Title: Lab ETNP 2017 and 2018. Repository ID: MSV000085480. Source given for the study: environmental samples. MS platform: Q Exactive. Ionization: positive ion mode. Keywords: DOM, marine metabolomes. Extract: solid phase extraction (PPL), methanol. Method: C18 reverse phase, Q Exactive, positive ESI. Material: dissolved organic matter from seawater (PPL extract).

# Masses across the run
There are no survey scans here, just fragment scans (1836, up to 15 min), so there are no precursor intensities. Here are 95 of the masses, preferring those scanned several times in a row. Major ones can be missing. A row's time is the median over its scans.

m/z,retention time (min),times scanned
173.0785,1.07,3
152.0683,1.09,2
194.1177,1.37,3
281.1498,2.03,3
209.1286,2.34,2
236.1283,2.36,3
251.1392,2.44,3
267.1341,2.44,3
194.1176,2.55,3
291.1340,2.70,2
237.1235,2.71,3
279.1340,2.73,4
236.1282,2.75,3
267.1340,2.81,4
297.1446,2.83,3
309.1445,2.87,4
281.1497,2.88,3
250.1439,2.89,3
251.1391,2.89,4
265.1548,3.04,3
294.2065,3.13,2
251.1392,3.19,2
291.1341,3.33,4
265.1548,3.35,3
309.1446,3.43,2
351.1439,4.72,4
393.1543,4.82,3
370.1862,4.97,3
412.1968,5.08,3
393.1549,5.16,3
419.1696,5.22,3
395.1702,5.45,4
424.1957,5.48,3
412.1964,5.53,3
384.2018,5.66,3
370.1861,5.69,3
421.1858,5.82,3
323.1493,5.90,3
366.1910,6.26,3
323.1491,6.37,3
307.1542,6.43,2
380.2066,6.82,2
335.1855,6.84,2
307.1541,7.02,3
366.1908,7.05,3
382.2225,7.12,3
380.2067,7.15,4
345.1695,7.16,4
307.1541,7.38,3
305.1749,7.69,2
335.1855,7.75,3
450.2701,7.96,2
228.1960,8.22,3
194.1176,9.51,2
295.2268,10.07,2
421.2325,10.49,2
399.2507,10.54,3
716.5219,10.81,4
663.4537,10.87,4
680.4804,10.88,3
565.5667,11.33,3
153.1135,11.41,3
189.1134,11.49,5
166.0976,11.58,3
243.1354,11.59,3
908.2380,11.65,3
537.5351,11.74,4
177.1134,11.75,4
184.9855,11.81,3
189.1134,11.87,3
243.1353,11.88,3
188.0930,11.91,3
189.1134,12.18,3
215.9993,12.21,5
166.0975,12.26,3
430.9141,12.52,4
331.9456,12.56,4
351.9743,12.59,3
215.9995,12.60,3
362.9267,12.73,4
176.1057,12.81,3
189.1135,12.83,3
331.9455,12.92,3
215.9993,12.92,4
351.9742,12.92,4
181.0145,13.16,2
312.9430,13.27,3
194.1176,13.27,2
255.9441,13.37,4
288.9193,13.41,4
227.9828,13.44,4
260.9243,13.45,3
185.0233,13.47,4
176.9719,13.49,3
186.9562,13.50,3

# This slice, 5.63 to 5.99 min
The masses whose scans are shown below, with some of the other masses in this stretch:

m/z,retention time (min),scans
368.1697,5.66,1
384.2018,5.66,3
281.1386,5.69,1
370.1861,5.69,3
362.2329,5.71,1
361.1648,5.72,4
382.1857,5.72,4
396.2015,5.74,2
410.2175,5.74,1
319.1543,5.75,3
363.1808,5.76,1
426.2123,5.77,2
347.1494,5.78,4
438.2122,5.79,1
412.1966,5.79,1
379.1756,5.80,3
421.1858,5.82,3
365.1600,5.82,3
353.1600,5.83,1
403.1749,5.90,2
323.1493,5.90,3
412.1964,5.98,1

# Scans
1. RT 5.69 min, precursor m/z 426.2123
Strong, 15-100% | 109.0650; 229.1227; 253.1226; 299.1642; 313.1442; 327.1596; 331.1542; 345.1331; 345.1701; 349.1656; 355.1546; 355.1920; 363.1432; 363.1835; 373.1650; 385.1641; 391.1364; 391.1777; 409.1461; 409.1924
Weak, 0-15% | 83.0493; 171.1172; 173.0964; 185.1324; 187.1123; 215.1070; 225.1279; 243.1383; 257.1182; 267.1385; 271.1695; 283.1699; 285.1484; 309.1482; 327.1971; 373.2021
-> Likely formula C21H28O8 ([M+NH4]+, ion C21H32NO8+).
Peaks:
- m/z 83.0493 C5H7O+
- m/z 109.0650 C7H9O+
- m/z 171.1172 C13H15+
- m/z 173.0964 C12H13O+
- m/z 185.1324 C14H17+
- m/z 187.1123 C13H15O+
- m/z 215.1070 C14H15O2+
- m/z 225.1279 C16H17O+
- m/z 229.1227 C15H17O2+
- m/z 243.1383 C16H19O2+
- m/z 267.1385 C18H19O2+
- m/z 271.1695 C18H23O2+
- m/z 283.1699 C19H23O2+
- m/z 285.1484 C18H21O3+
- m/z 299.1642 C19H23O3+
- m/z 309.1482 C20H21O3+
- m/z 313.1442 C19H21O4+
- m/z 327.1596 C20H23O4+
- m/z 331.1542 C19H23O5+
- m/z 345.1331 C19H21O6+
- m/z 345.1701 C20H25O5+
- m/z 349.1656 C19H25O6+
- m/z 355.1546 C21H23O5+
- m/z 363.1432 C19H23O7+
- m/z 373.1650 C21H25O6+

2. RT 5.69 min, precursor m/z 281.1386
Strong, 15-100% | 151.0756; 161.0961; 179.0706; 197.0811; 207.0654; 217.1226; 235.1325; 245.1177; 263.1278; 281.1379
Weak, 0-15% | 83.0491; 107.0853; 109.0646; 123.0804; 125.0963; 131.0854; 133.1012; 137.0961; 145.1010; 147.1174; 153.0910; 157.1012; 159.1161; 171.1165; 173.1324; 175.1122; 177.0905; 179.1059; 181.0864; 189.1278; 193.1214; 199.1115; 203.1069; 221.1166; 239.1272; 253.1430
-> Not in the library, but it fragments like Terrecyclic Acid (C=C1C(=O)CC2C3CCC(C(=O)O)C12CC3(C)C) offset by +31.9898 = +O2. Formula C15H20O5, [M+H]+. The formula is firmer than the structure.
Peaks:
- m/z 107.0853 C8H11+
- m/z 109.0646 C7H9O+
- m/z 123.0804 C8H11O+
- m/z 131.0854 C10H11+
- m/z 133.1012 C10H13+
- m/z 145.1010 C11H13+
- m/z 147.1174 C11H15+
- m/z 151.0756 C9H11O2+
- m/z 153.0910 C9H13O2+
- m/z 157.1012 C12H13+
- m/z 159.1161 C12H15+
- m/z 161.0961 C11H13O+
- m/z 171.1165 C13H15+
- m/z 175.1122 C12H15O+
- m/z 177.0905 C11H13O2+
- m/z 179.0706 C10H11O3+
- m/z 179.1059 C11H15O2+
- m/z 189.1278 C13H17O+
- m/z 197.0811 C10H13O4+
- m/z 203.1069 C13H15O2+
- m/z 207.0654 C11H11O4+
- m/z 217.1226 C14H17O2+
- m/z 221.1166 C13H17O3+
- m/z 235.1325 C14H19O3+
- m/z 239.1272 C13H19O4+
- m/z 245.1177 C15H17O3+
- m/z 253.1430 C14H21O4+
- m/z 263.1278 C15H19O4+
- m/z 281.1379 C15H21O5+ (precursor)

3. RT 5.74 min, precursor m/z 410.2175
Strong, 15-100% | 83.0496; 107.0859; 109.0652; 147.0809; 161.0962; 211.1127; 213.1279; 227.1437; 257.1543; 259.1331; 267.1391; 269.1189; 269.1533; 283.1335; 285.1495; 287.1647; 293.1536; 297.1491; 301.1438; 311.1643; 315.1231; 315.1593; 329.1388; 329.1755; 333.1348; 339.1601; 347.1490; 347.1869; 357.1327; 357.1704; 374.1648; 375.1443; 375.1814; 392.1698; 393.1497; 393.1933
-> Likely formula C21H28O7 ([M+NH4]+, ion C21H32NO7+).
Peaks:
- m/z 83.0496 C5H7O+
- m/z 107.0859 C8H11+
- m/z 109.0652 C7H9O+
- m/z 147.0809 C10H11O+
- m/z 161.0962 C11H13O+
- m/z 211.1127 C15H15O+
- m/z 213.1279 C15H17O+
- m/z 227.1437 C16H19O+
- m/z 257.1543 C17H21O2+
- m/z 259.1331 C16H19O3+
- m/z 267.1391 C18H19O2+
- m/z 269.1533 C18H21O2+
- m/z 283.1335 C18H19O3+
- m/z 285.1495 C18H21O3+
- m/z 287.1647 C18H23O3+
- m/z 293.1536 C20H21O2+
- m/z 297.1491 C19H21O3+
- m/z 301.1438 C18H21O4+
- m/z 311.1643 C20H23O3+
- m/z 315.1231 C18H19O5+
- m/z 315.1593 C19H23O4+
- m/z 329.1388 C19H21O5+
- m/z 329.1755 C20H25O4+
- m/z 333.1348 C18H21O6+
- m/z 339.1601 C21H23O4+
- m/z 347.1490 C19H23O6+
- m/z 347.1869 C20H27O5+
- m/z 357.1704 C21H25O5+
- m/z 375.1814 C21H27O6+

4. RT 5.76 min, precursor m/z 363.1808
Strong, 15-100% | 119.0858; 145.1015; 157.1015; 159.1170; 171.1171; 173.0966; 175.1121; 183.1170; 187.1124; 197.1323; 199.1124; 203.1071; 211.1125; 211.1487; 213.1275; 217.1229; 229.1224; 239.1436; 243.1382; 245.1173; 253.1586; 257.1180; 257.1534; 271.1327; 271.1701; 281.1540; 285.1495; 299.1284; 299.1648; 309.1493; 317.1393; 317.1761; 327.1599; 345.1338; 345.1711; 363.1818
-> Likely formula C20H26O6 ([M+H]+, ion C20H27O6+).
Peaks:
- m/z 119.0858 C9H11+
- m/z 145.1015 C11H13+
- m/z 157.1015 C12H13+
- m/z 159.1170 C12H15+
- m/z 171.1171 C13H15+
- m/z 173.0966 C12H13O+
- m/z 175.1121 C12H15O+
- m/z 183.1170 C14H15+
- m/z 187.1124 C13H15O+
- m/z 197.1323 C15H17+
- m/z 199.1124 C14H15O+
- m/z 203.1071 C13H15O2+
- m/z 211.1125 C15H15O+
- m/z 211.1487 C16H19+
- m/z 213.1275 C15H17O+
- m/z 217.1229 C14H17O2+
- m/z 229.1224 C15H17O2+
- m/z 239.1436 C17H19O+
- m/z 243.1382 C16H19O2+
- m/z 245.1173 C15H17O3+
- m/z 253.1586 C18H21O+
- m/z 257.1180 C16H17O3+
- m/z 257.1534 C17H21O2+
- m/z 271.1327 C17H19O3+
- m/z 271.1701 C18H23O2+
- m/z 281.1540 C19H21O2+
- m/z 285.1495 C18H21O3+
- m/z 299.1284 C18H19O4+
- m/z 299.1648 C19H23O3+
- m/z 309.1493 C20H21O3+
- m/z 317.1393 C18H21O5+
- m/z 317.1761 C19H25O4+
- m/z 327.1599 C20H23O4+
- m/z 345.1711 C20H25O5+
- m/z 363.1818 C20H27O6+ (precursor)

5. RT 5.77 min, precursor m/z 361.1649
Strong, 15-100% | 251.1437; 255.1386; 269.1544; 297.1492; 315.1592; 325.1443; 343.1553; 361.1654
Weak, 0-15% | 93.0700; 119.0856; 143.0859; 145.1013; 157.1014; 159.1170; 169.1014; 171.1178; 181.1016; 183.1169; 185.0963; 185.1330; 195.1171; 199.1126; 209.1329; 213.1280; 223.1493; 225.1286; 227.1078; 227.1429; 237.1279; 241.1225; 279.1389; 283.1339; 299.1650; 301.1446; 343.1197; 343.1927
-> Composition C20H25O6+; not identified further.
Peaks:
- m/z 93.0700 C7H9+
- m/z 119.0856 C9H11+
- m/z 143.0859 C11H11+
- m/z 145.1013 C11H13+
- m/z 157.1014 C12H13+
- m/z 159.1170 C12H15+
- m/z 169.1014 C13H13+
- m/z 171.1178 C13H15+
- m/z 181.1016 C14H13+
- m/z 183.1169 C14H15+
- m/z 185.0963 C13H13O+
- m/z 185.1330 C14H17+
- m/z 195.1171 C15H15+
- m/z 199.1126 C14H15O+
- m/z 209.1329 C16H17+
- m/z 213.1280 C15H17O+
- m/z 223.1493 C17H19+
- m/z 225.1286 C16H17O+
- m/z 227.1078 C15H15O2+
- m/z 227.1429 C16H19O+
- m/z 237.1279 C17H17O+
- m/z 241.1225 C16H17O2+
- m/z 251.1437 C18H19O+
- m/z 255.1386 C17H19O2+
- m/z 269.1544 C18H21O2+
- m/z 279.1389 C19H19O2+
- m/z 283.1339 C18H19O3+
- m/z 297.1492 C19H21O3+
- m/z 299.1650 C19H23O3+
- m/z 301.1446 C18H21O4+
- m/z 315.1592 C19H23O4+
- m/z 325.1443 C20H21O4+
- m/z 343.1553 C20H23O5+
- m/z 361.1654 C20H25O6+ (precursor)

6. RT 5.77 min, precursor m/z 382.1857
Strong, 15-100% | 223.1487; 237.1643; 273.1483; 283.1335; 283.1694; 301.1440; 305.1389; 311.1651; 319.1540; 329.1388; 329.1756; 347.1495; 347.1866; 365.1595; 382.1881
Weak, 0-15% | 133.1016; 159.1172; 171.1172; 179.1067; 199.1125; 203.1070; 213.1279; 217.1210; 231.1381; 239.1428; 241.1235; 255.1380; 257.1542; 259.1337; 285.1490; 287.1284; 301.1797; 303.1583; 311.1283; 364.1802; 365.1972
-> Likely formula C19H24O7 ([M+NH4]+, ion C19H28NO7+).
Peaks:
- m/z 133.1016 C10H13+
- m/z 159.1172 C12H15+
- m/z 171.1172 C13H15+
- m/z 179.1067 C11H15O2+
- m/z 199.1125 C14H15O+
- m/z 203.1070 C13H15O2+
- m/z 213.1279 C15H17O+
- m/z 223.1487 C17H19+
- m/z 231.1381 C15H19O2+
- m/z 237.1643 C18H21+
- m/z 239.1428 C17H19O+
- m/z 241.1235 C16H17O2+
- m/z 255.1380 C17H19O2+
- m/z 257.1542 C17H21O2+
- m/z 259.1337 C16H19O3+
- m/z 273.1483 C17H21O3+
- m/z 283.1335 C18H19O3+
- m/z 285.1490 C18H21O3+
- m/z 287.1284 C17H19O4+
- m/z 301.1440 C18H21O4+
- m/z 303.1583 C18H23O4+
- m/z 305.1389 C17H21O5+
- m/z 311.1283 C19H19O4+
- m/z 319.1540 C18H23O5+
- m/z 329.1388 C19H21O5+
- m/z 347.1495 C19H23O6+
- m/z 365.1595 C19H25O7+
- m/z 382.1881 C19H28NO7+ (precursor)

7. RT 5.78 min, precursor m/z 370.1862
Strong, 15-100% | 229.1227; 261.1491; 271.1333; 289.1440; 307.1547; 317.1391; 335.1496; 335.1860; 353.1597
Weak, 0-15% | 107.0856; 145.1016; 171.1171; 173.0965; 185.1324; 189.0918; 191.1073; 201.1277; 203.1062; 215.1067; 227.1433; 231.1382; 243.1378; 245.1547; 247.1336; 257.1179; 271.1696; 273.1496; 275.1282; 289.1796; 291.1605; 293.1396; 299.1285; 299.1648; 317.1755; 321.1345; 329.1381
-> Likely formula C18H24O7 ([M+NH4]+, ion C18H28NO7+).
Peaks:
- m/z 107.0856 C8H11+
- m/z 145.1016 C11H13+
- m/z 171.1171 C13H15+
- m/z 173.0965 C12H13O+
- m/z 185.1324 C14H17+
- m/z 189.0918 C12H13O2+
- m/z 191.1073 C12H15O2+
- m/z 201.1277 C14H17O+
- m/z 203.1062 C13H15O2+
- m/z 227.1433 C16H19O+
- m/z 229.1227 C15H17O2+
- m/z 231.1382 C15H19O2+
- m/z 243.1378 C16H19O2+
- m/z 245.1547 C16H21O2+
- m/z 247.1336 C15H19O3+
- m/z 257.1179 C16H17O3+
- m/z 261.1491 C16H21O3+
- m/z 271.1333 C17H19O3+
- m/z 273.1496 C17H21O3+
- m/z 275.1282 C16H19O4+
- m/z 289.1440 C17H21O4+
- m/z 293.1396 C16H21O5+
- m/z 299.1285 C18H19O4+
- m/z 307.1547 C17H23O5+
- m/z 317.1391 C18H21O5+
- m/z 321.1345 C17H21O6+
- m/z 335.1496 C18H23O6+
- m/z 353.1597 C18H25O7+

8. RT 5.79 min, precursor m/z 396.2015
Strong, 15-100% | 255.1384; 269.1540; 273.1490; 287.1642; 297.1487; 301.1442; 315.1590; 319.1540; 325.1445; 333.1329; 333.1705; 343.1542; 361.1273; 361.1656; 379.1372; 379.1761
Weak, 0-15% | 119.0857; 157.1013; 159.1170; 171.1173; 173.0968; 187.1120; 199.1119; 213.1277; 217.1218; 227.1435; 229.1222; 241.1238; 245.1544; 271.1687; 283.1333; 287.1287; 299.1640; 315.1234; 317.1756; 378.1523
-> Likely formula C20H26O7 ([M+NH4]+, ion C20H30NO7+).
Peaks:
- m/z 119.0857 C9H11+
- m/z 157.1013 C12H13+
- m/z 159.1170 C12H15+
- m/z 171.1173 C13H15+
- m/z 173.0968 C12H13O+
- m/z 187.1120 C13H15O+
- m/z 199.1119 C14H15O+
- m/z 213.1277 C15H17O+
- m/z 217.1218 C14H17O2+
- m/z 227.1435 C16H19O+
- m/z 229.1222 C15H17O2+
- m/z 245.1544 C16H21O2+
- m/z 255.1384 C17H19O2+
- m/z 269.1540 C18H21O2+
- m/z 271.1687 C18H23O2+
- m/z 273.1490 C17H21O3+
- m/z 283.1333 C18H19O3+
- m/z 287.1287 C17H19O4+
- m/z 287.1642 C18H23O3+
- m/z 297.1487 C19H21O3+
- m/z 299.1640 C19H23O3+
- m/z 301.1442 C18H21O4+
- m/z 315.1234 C18H19O5+
- m/z 315.1590 C19H23O4+
- m/z 317.1756 C19H25O4+
- m/z 319.1540 C18H23O5+
- m/z 325.1445 C20H21O4+
- m/z 333.1329 C18H21O6+
- m/z 333.1705 C19H25O5+
- m/z 343.1542 C20H23O5+
- m/z 361.1656 C20H25O6+
- m/z 379.1761 C20H27O7+

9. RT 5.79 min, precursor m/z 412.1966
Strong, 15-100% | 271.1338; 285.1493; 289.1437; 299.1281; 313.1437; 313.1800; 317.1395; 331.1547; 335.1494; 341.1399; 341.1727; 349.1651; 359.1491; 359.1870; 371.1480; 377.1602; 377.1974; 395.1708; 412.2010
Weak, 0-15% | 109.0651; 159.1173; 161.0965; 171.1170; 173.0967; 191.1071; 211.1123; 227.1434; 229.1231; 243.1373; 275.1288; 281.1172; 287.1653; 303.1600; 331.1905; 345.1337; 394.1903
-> Likely formula C20H26O8 ([M+NH4]+, ion C20H30NO8+).
Peaks:
- m/z 109.0651 C7H9O+
- m/z 159.1173 C12H15+
- m/z 161.0965 C11H13O+
- m/z 171.1170 C13H15+
- m/z 173.0967 C12H13O+
- m/z 191.1071 C12H15O2+
- m/z 211.1123 C15H15O+
- m/z 227.1434 C16H19O+
- m/z 229.1231 C15H17O2+
- m/z 243.1373 C16H19O2+
- m/z 271.1338 C17H19O3+
- m/z 275.1288 C16H19O4+
- m/z 281.1172 C18H17O3+
- m/z 285.1493 C18H21O3+
- m/z 287.1653 C18H23O3+
- m/z 289.1437 C17H21O4+
- m/z 299.1281 C18H19O4+
- m/z 303.1600 C18H23O4+
- m/z 313.1437 C19H21O4+
- m/z 317.1395 C18H21O5+
- m/z 331.1547 C19H23O5+
- m/z 335.1494 C18H23O6+
- m/z 341.1399 C20H21O5+
- m/z 345.1337 C19H21O6+
- m/z 349.1651 C19H25O6+
- m/z 359.1491 C20H23O6+
- m/z 377.1602 C20H25O7+
- m/z 395.1708 C20H27O8+
- m/z 412.2010 C20H30NO8+ (precursor)

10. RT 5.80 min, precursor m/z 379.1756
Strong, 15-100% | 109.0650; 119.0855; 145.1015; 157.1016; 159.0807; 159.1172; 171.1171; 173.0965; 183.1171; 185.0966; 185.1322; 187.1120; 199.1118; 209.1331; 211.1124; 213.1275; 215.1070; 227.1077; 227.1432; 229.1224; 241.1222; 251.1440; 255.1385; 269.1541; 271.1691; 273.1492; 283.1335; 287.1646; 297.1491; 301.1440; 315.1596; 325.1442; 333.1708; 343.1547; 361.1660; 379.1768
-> Composition C20H27O7+; not identified further.
Peaks:
- m/z 109.0650 C7H9O+
- m/z 119.0855 C9H11+
- m/z 145.1015 C11H13+
- m/z 157.1016 C12H13+
- m/z 159.0807 C11H11O+
- m/z 159.1172 C12H15+
- m/z 171.1171 C13H15+
- m/z 173.0965 C12H13O+
- m/z 183.1171 C14H15+
- m/z 185.0966 C13H13O+
- m/z 185.1322 C14H17+
- m/z 187.1120 C13H15O+
- m/z 199.1118 C14H15O+
- m/z 209.1331 C16H17+
- m/z 211.1124 C15H15O+
- m/z 213.1275 C15H17O+
- m/z 215.1070 C14H15O2+
- m/z 227.1077 C15H15O2+
- m/z 227.1432 C16H19O+
- m/z 229.1224 C15H17O2+
- m/z 241.1222 C16H17O2+
- m/z 251.1440 C18H19O+
- m/z 255.1385 C17H19O2+
- m/z 269.1541 C18H21O2+
- m/z 271.1691 C18H23O2+
- m/z 273.1492 C17H21O3+
- m/z 283.1335 C18H19O3+
- m/z 287.1646 C18H23O3+
- m/z 297.1491 C19H21O3+
- m/z 301.1440 C18H21O4+
- m/z 315.1596 C19H23O4+
- m/z 325.1442 C20H21O4+
- m/z 333.1708 C19H25O5+
- m/z 343.1547 C20H23O5+
- m/z 361.1660 C20H25O6+
- m/z 379.1768 C20H27O7+ (precursor)

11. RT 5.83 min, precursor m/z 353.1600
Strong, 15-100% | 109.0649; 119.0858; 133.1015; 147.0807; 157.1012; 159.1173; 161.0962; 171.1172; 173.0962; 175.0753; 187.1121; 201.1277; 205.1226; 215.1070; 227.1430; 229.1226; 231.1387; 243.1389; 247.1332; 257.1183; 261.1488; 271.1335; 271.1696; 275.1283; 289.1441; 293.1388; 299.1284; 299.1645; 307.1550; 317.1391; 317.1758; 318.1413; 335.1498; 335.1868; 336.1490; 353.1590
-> Composition C18H25O7+; not identified further.
Peaks:
- m/z 109.0649 C7H9O+
- m/z 119.0858 C9H11+
- m/z 133.1015 C10H13+
- m/z 147.0807 C10H11O+
- m/z 157.1012 C12H13+
- m/z 159.1173 C12H15+
- m/z 161.0962 C11H13O+
- m/z 171.1172 C13H15+
- m/z 173.0962 C12H13O+
- m/z 175.0753 C11H11O2+
- m/z 187.1121 C13H15O+
- m/z 201.1277 C14H17O+
- m/z 205.1226 C13H17O2+
- m/z 215.1070 C14H15O2+
- m/z 227.1430 C16H19O+
- m/z 229.1226 C15H17O2+
- m/z 231.1387 C15H19O2+
- m/z 243.1389 C16H19O2+
- m/z 247.1332 C15H19O3+
- m/z 257.1183 C16H17O3+
- m/z 261.1488 C16H21O3+
- m/z 271.1335 C17H19O3+
- m/z 275.1283 C16H19O4+
- m/z 289.1441 C17H21O4+
- m/z 293.1388 C16H21O5+
- m/z 299.1284 C18H19O4+
- m/z 307.1550 C17H23O5+
- m/z 317.1391 C18H21O5+
- m/z 335.1498 C18H23O6+
- m/z 353.1590 C18H25O7+ (precursor)

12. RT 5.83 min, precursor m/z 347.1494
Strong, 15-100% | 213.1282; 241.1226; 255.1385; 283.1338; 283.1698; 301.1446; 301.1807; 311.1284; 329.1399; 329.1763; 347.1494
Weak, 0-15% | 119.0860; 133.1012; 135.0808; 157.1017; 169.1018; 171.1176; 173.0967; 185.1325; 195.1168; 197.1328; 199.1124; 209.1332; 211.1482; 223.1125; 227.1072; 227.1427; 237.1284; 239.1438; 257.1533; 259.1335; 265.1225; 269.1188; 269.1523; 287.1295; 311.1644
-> Composition C19H23O6+; not identified further.
Peaks:
- m/z 119.0860 C9H11+
- m/z 133.1012 C10H13+
- m/z 135.0808 C9H11O+
- m/z 157.1017 C12H13+
- m/z 169.1018 C13H13+
- m/z 171.1176 C13H15+
- m/z 173.0967 C12H13O+
- m/z 185.1325 C14H17+
- m/z 195.1168 C15H15+
- m/z 197.1328 C15H17+
- m/z 199.1124 C14H15O+
- m/z 209.1332 C16H17+
- m/z 211.1482 C16H19+
- m/z 213.1282 C15H17O+
- m/z 223.1125 C16H15O+
- m/z 227.1072 C15H15O2+
- m/z 227.1427 C16H19O+
- m/z 237.1284 C17H17O+
- m/z 239.1438 C17H19O+
- m/z 241.1226 C16H17O2+
- m/z 255.1385 C17H19O2+
- m/z 257.1533 C17H21O2+
- m/z 259.1335 C16H19O3+
- m/z 265.1225 C18H17O2+
- m/z 283.1338 C18H19O3+
- m/z 301.1446 C18H21O4+
- m/z 311.1284 C19H19O4+
- m/z 329.1399 C19H21O5+
- m/z 347.1494 C19H23O6+ (precursor)

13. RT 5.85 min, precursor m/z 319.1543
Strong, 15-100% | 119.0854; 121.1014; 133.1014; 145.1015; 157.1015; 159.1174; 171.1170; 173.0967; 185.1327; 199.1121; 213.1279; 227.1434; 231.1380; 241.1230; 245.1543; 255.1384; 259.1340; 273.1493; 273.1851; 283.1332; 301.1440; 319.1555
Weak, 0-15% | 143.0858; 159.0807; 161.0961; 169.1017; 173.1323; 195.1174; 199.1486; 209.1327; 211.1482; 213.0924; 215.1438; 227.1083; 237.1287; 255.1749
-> Composition C18H23O5+; not identified further.
Peaks:
- m/z 119.0854 C9H11+
- m/z 121.1014 C9H13+
- m/z 133.1014 C10H13+
- m/z 143.0858 C11H11+
- m/z 145.1015 C11H13+
- m/z 157.1015 C12H13+
- m/z 159.0807 C11H11O+
- m/z 159.1174 C12H15+
- m/z 161.0961 C11H13O+
- m/z 169.1017 C13H13+
- m/z 171.1170 C13H15+
- m/z 173.0967 C12H13O+
- m/z 173.1323 C13H17+
- m/z 185.1327 C14H17+
- m/z 195.1174 C15H15+
- m/z 199.1121 C14H15O+
- m/z 199.1486 C15H19+
- m/z 209.1327 C16H17+
- m/z 211.1482 C16H19+
- m/z 213.1279 C15H17O+
- m/z 215.1438 C15H19O+
- m/z 227.1434 C16H19O+
- m/z 231.1380 C15H19O2+
- m/z 241.1230 C16H17O2+
- m/z 245.1543 C16H21O2+
- m/z 255.1384 C17H19O2+
- m/z 259.1340 C16H19O3+
- m/z 273.1493 C17H21O3+
- m/z 283.1332 C18H19O3+
- m/z 301.1440 C18H21O4+
- m/z 319.1555 C18H23O5+ (precursor)

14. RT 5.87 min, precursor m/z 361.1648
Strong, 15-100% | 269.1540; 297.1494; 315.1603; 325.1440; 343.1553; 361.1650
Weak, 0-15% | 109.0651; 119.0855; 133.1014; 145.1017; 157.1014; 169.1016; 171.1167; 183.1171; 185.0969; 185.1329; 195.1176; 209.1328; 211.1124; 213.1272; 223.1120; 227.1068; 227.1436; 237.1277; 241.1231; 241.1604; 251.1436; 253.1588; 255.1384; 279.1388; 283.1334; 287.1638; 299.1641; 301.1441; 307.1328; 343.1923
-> Composition C20H25O6+; not identified further.
Peaks:
- m/z 109.0651 C7H9O+
- m/z 119.0855 C9H11+
- m/z 133.1014 C10H13+
- m/z 145.1017 C11H13+
- m/z 157.1014 C12H13+
- m/z 169.1016 C13H13+
- m/z 171.1167 C13H15+
- m/z 183.1171 C14H15+
- m/z 185.0969 C13H13O+
- m/z 185.1329 C14H17+
- m/z 195.1176 C15H15+
- m/z 209.1328 C16H17+
- m/z 211.1124 C15H15O+
- m/z 213.1272 C15H17O+
- m/z 223.1120 C16H15O+
- m/z 227.1068 C15H15O2+
- m/z 227.1436 C16H19O+
- m/z 237.1277 C17H17O+
- m/z 241.1231 C16H17O2+
- m/z 251.1436 C18H19O+
- m/z 253.1588 C18H21O+
- m/z 255.1384 C17H19O2+
- m/z 269.1540 C18H21O2+
- m/z 279.1388 C19H19O2+
- m/z 283.1334 C18H19O3+
- m/z 287.1638 C18H23O3+
- m/z 297.1494 C19H21O3+
- m/z 299.1641 C19H23O3+
- m/z 301.1441 C18H21O4+
- m/z 307.1328 C20H19O3+
- m/z 315.1603 C19H23O4+
- m/z 325.1440 C20H21O4+
- m/z 343.1553 C20H23O5+
- m/z 361.1650 C20H25O6+ (precursor)

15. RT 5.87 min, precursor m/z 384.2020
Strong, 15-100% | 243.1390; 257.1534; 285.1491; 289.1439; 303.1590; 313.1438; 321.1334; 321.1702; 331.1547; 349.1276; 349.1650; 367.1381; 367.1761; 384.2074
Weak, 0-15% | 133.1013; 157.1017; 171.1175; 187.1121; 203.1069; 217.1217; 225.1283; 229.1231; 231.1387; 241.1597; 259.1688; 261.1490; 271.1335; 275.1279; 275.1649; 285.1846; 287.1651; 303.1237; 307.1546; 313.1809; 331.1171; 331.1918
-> Likely formula C19H26O7 ([M+NH4]+, ion C19H30NO7+).
Peaks:
- m/z 133.1013 C10H13+
- m/z 157.1017 C12H13+
- m/z 171.1175 C13H15+
- m/z 187.1121 C13H15O+
- m/z 203.1069 C13H15O2+
- m/z 217.1217 C14H17O2+
- m/z 225.1283 C16H17O+
- m/z 231.1387 C15H19O2+
- m/z 241.1597 C17H21O+
- m/z 243.1390 C16H19O2+
- m/z 257.1534 C17H21O2+
- m/z 259.1688 C17H23O2+
- m/z 261.1490 C16H21O3+
- m/z 271.1335 C17H19O3+
- m/z 275.1279 C16H19O4+
- m/z 275.1649 C17H23O3+
- m/z 285.1491 C18H21O3+
- m/z 287.1651 C18H23O3+
- m/z 289.1439 C17H21O4+
- m/z 303.1237 C17H19O5+
- m/z 303.1590 C18H23O4+
- m/z 307.1546 C17H23O5+
- m/z 313.1438 C19H21O4+
- m/z 321.1334 C17H21O6+
- m/z 321.1702 C18H25O5+
- m/z 331.1547 C19H23O5+
- m/z 349.1650 C19H25O6+
- m/z 367.1761 C19H27O7+

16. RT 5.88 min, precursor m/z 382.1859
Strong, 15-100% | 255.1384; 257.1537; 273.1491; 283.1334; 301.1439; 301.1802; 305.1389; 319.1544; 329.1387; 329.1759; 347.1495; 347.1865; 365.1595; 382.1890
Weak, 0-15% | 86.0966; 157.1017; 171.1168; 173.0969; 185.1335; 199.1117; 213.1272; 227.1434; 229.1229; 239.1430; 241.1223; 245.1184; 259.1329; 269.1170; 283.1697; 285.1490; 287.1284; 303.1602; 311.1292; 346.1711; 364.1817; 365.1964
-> Composition C19H28NO7+; not identified further.
Peaks:
- m/z 157.1017 C12H13+
- m/z 171.1168 C13H15+
- m/z 173.0969 C12H13O+
- m/z 185.1335 C14H17+
- m/z 199.1117 C14H15O+
- m/z 213.1272 C15H17O+
- m/z 227.1434 C16H19O+
- m/z 229.1229 C15H17O2+
- m/z 239.1430 C17H19O+
- m/z 241.1223 C16H17O2+
- m/z 245.1184 C15H17O3+
- m/z 255.1384 C17H19O2+
- m/z 257.1537 C17H21O2+
- m/z 259.1329 C16H19O3+
- m/z 269.1170 C17H17O3+
- m/z 273.1491 C17H21O3+
- m/z 283.1334 C18H19O3+
- m/z 285.1490 C18H21O3+
- m/z 287.1284 C17H19O4+
- m/z 301.1439 C18H21O4+
- m/z 303.1602 C18H23O4+
- m/z 305.1389 C17H21O5+
- m/z 311.1292 C19H19O4+
- m/z 319.1544 C18H23O5+
- m/z 329.1387 C19H21O5+
- m/z 347.1495 C19H23O6+
- m/z 365.1595 C19H25O7+
- m/z 382.1890 C19H28NO7+ (precursor)

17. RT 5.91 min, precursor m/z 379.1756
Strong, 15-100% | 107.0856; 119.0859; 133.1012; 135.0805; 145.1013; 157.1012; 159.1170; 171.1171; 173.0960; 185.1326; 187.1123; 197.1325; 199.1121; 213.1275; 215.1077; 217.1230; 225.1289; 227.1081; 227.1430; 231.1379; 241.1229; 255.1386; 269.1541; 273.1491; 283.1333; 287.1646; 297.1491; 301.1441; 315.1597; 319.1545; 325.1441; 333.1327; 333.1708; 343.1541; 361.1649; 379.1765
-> Composition C20H27O7+; not identified further.
Peaks:
- m/z 107.0856 C8H11+
- m/z 119.0859 C9H11+
- m/z 133.1012 C10H13+
- m/z 135.0805 C9H11O+
- m/z 145.1013 C11H13+
- m/z 157.1012 C12H13+
- m/z 159.1170 C12H15+
- m/z 171.1171 C13H15+
- m/z 173.0960 C12H13O+
- m/z 185.1326 C14H17+
- m/z 187.1123 C13H15O+
- m/z 197.1325 C15H17+
- m/z 199.1121 C14H15O+
- m/z 213.1275 C15H17O+
- m/z 215.1077 C14H15O2+
- m/z 217.1230 C14H17O2+
- m/z 227.1430 C16H19O+
- m/z 231.1379 C15H19O2+
- m/z 241.1229 C16H17O2+
- m/z 255.1386 C17H19O2+
- m/z 269.1541 C18H21O2+
- m/z 273.1491 C17H21O3+
- m/z 283.1333 C18H19O3+
- m/z 287.1646 C18H23O3+
- m/z 297.1491 C19H21O3+
- m/z 301.1441 C18H21O4+
- m/z 315.1597 C19H23O4+
- m/z 319.1545 C18H23O5+
- m/z 325.1441 C20H21O4+
- m/z 333.1327 C18H21O6+
- m/z 333.1708 C19H25O5+
- m/z 343.1541 C20H23O5+
- m/z 361.1649 C20H25O6+
- m/z 379.1765 C20H27O7+ (precursor)

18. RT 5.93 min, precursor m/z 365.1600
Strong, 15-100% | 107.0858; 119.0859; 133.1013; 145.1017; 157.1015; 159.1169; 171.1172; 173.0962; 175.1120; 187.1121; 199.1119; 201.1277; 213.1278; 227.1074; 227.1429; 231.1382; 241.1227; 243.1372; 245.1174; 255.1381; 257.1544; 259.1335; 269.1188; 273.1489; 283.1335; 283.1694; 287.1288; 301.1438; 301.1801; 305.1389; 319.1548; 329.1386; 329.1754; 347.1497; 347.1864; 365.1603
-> Composition C19H25O7+; not identified further.
Peaks:
- m/z 107.0858 C8H11+
- m/z 119.0859 C9H11+
- m/z 133.1013 C10H13+
- m/z 145.1017 C11H13+
- m/z 157.1015 C12H13+
- m/z 159.1169 C12H15+
- m/z 171.1172 C13H15+
- m/z 173.0962 C12H13O+
- m/z 175.1120 C12H15O+
- m/z 187.1121 C13H15O+
- m/z 199.1119 C14H15O+
- m/z 201.1277 C14H17O+
- m/z 213.1278 C15H17O+
- m/z 227.1074 C15H15O2+
- m/z 227.1429 C16H19O+
- m/z 231.1382 C15H19O2+
- m/z 241.1227 C16H17O2+
- m/z 243.1372 C16H19O2+
- m/z 245.1174 C15H17O3+
- m/z 255.1381 C17H19O2+
- m/z 257.1544 C17H21O2+
- m/z 259.1335 C16H19O3+
- m/z 273.1489 C17H21O3+
- m/z 283.1335 C18H19O3+
- m/z 287.1288 C17H19O4+
- m/z 301.1438 C18H21O4+
- m/z 305.1389 C17H21O5+
- m/z 319.1548 C18H23O5+
- m/z 329.1386 C19H21O5+
- m/z 347.1497 C19H23O6+
- m/z 365.1603 C19H25O7+ (precursor)

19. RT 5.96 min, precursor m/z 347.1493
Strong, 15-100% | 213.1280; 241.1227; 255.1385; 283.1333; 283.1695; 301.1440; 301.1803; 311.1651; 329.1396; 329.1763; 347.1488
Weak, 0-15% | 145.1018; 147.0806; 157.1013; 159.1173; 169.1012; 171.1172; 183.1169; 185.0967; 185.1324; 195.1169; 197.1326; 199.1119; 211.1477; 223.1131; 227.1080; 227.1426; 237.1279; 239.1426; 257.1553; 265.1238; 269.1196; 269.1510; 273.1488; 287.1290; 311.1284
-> Composition C19H23O6+; not identified further.
Peaks:
- m/z 145.1018 C11H13+
- m/z 147.0806 C10H11O+
- m/z 157.1013 C12H13+
- m/z 159.1173 C12H15+
- m/z 169.1012 C13H13+
- m/z 171.1172 C13H15+
- m/z 183.1169 C14H15+
- m/z 185.0967 C13H13O+
- m/z 185.1324 C14H17+
- m/z 195.1169 C15H15+
- m/z 197.1326 C15H17+
- m/z 199.1119 C14H15O+
- m/z 211.1477 C16H19+
- m/z 213.1280 C15H17O+
- m/z 227.1426 C16H19O+
- m/z 237.1279 C17H17O+
- m/z 239.1426 C17H19O+
- m/z 241.1227 C16H17O2+
- m/z 255.1385 C17H19O2+
- m/z 273.1488 C17H21O3+
- m/z 283.1333 C18H19O3+
- m/z 287.1290 C17H19O4+
- m/z 301.1440 C18H21O4+
- m/z 311.1284 C19H19O4+
- m/z 329.1396 C19H21O5+
- m/z 347.1488 C19H23O6+ (precursor)

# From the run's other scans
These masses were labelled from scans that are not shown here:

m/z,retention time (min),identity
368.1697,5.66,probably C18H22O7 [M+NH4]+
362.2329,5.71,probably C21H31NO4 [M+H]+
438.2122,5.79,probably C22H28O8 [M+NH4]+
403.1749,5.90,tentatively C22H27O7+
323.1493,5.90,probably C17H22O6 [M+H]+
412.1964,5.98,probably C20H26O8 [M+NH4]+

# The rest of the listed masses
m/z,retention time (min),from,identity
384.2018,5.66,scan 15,probably C19H26O7 [M+NH4]+
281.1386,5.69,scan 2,probably C15H20O5 [M+H]+
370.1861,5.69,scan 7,probably C18H24O7 [M+NH4]+
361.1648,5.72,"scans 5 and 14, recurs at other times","C20H25O6+ (perhaps background, or a peak's tail)"
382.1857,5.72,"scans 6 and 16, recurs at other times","probably C19H24O7 [M+NH4]+ (perhaps background, or a peak's tail)"
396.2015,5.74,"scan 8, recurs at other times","probably C20H26O7 [M+NH4]+ (perhaps background, or a peak's tail)"
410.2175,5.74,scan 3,probably C21H28O7 [M+NH4]+
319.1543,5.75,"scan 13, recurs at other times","C18H23O5+ (perhaps background, or a peak's tail)"
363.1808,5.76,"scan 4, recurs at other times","probably C20H26O6 [M+H]+ (perhaps background, or a peak's tail)"
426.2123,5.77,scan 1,probably C21H28O8 [M+NH4]+
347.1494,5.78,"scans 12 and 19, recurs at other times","C19H23O6+ (perhaps background, or a peak's tail)"
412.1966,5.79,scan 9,probably C20H26O8 [M+NH4]+
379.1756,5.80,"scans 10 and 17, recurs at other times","C20H27O7+ (perhaps background, or a peak's tail)"
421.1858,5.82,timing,probably [M+H]+ of the molecule that gives 438.2122 (C22H28O8)
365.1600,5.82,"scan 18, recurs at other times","C19H25O7+ (perhaps background, or a peak's tail)"
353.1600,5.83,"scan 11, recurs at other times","C18H25O7+ (perhaps background, or a peak's tail)"

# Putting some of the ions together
- At 5.79 min, 2 masses probably come from one molecule, C22H28O8: 438.2122 [M+NH4]+ and 421.1858 [M+H]+.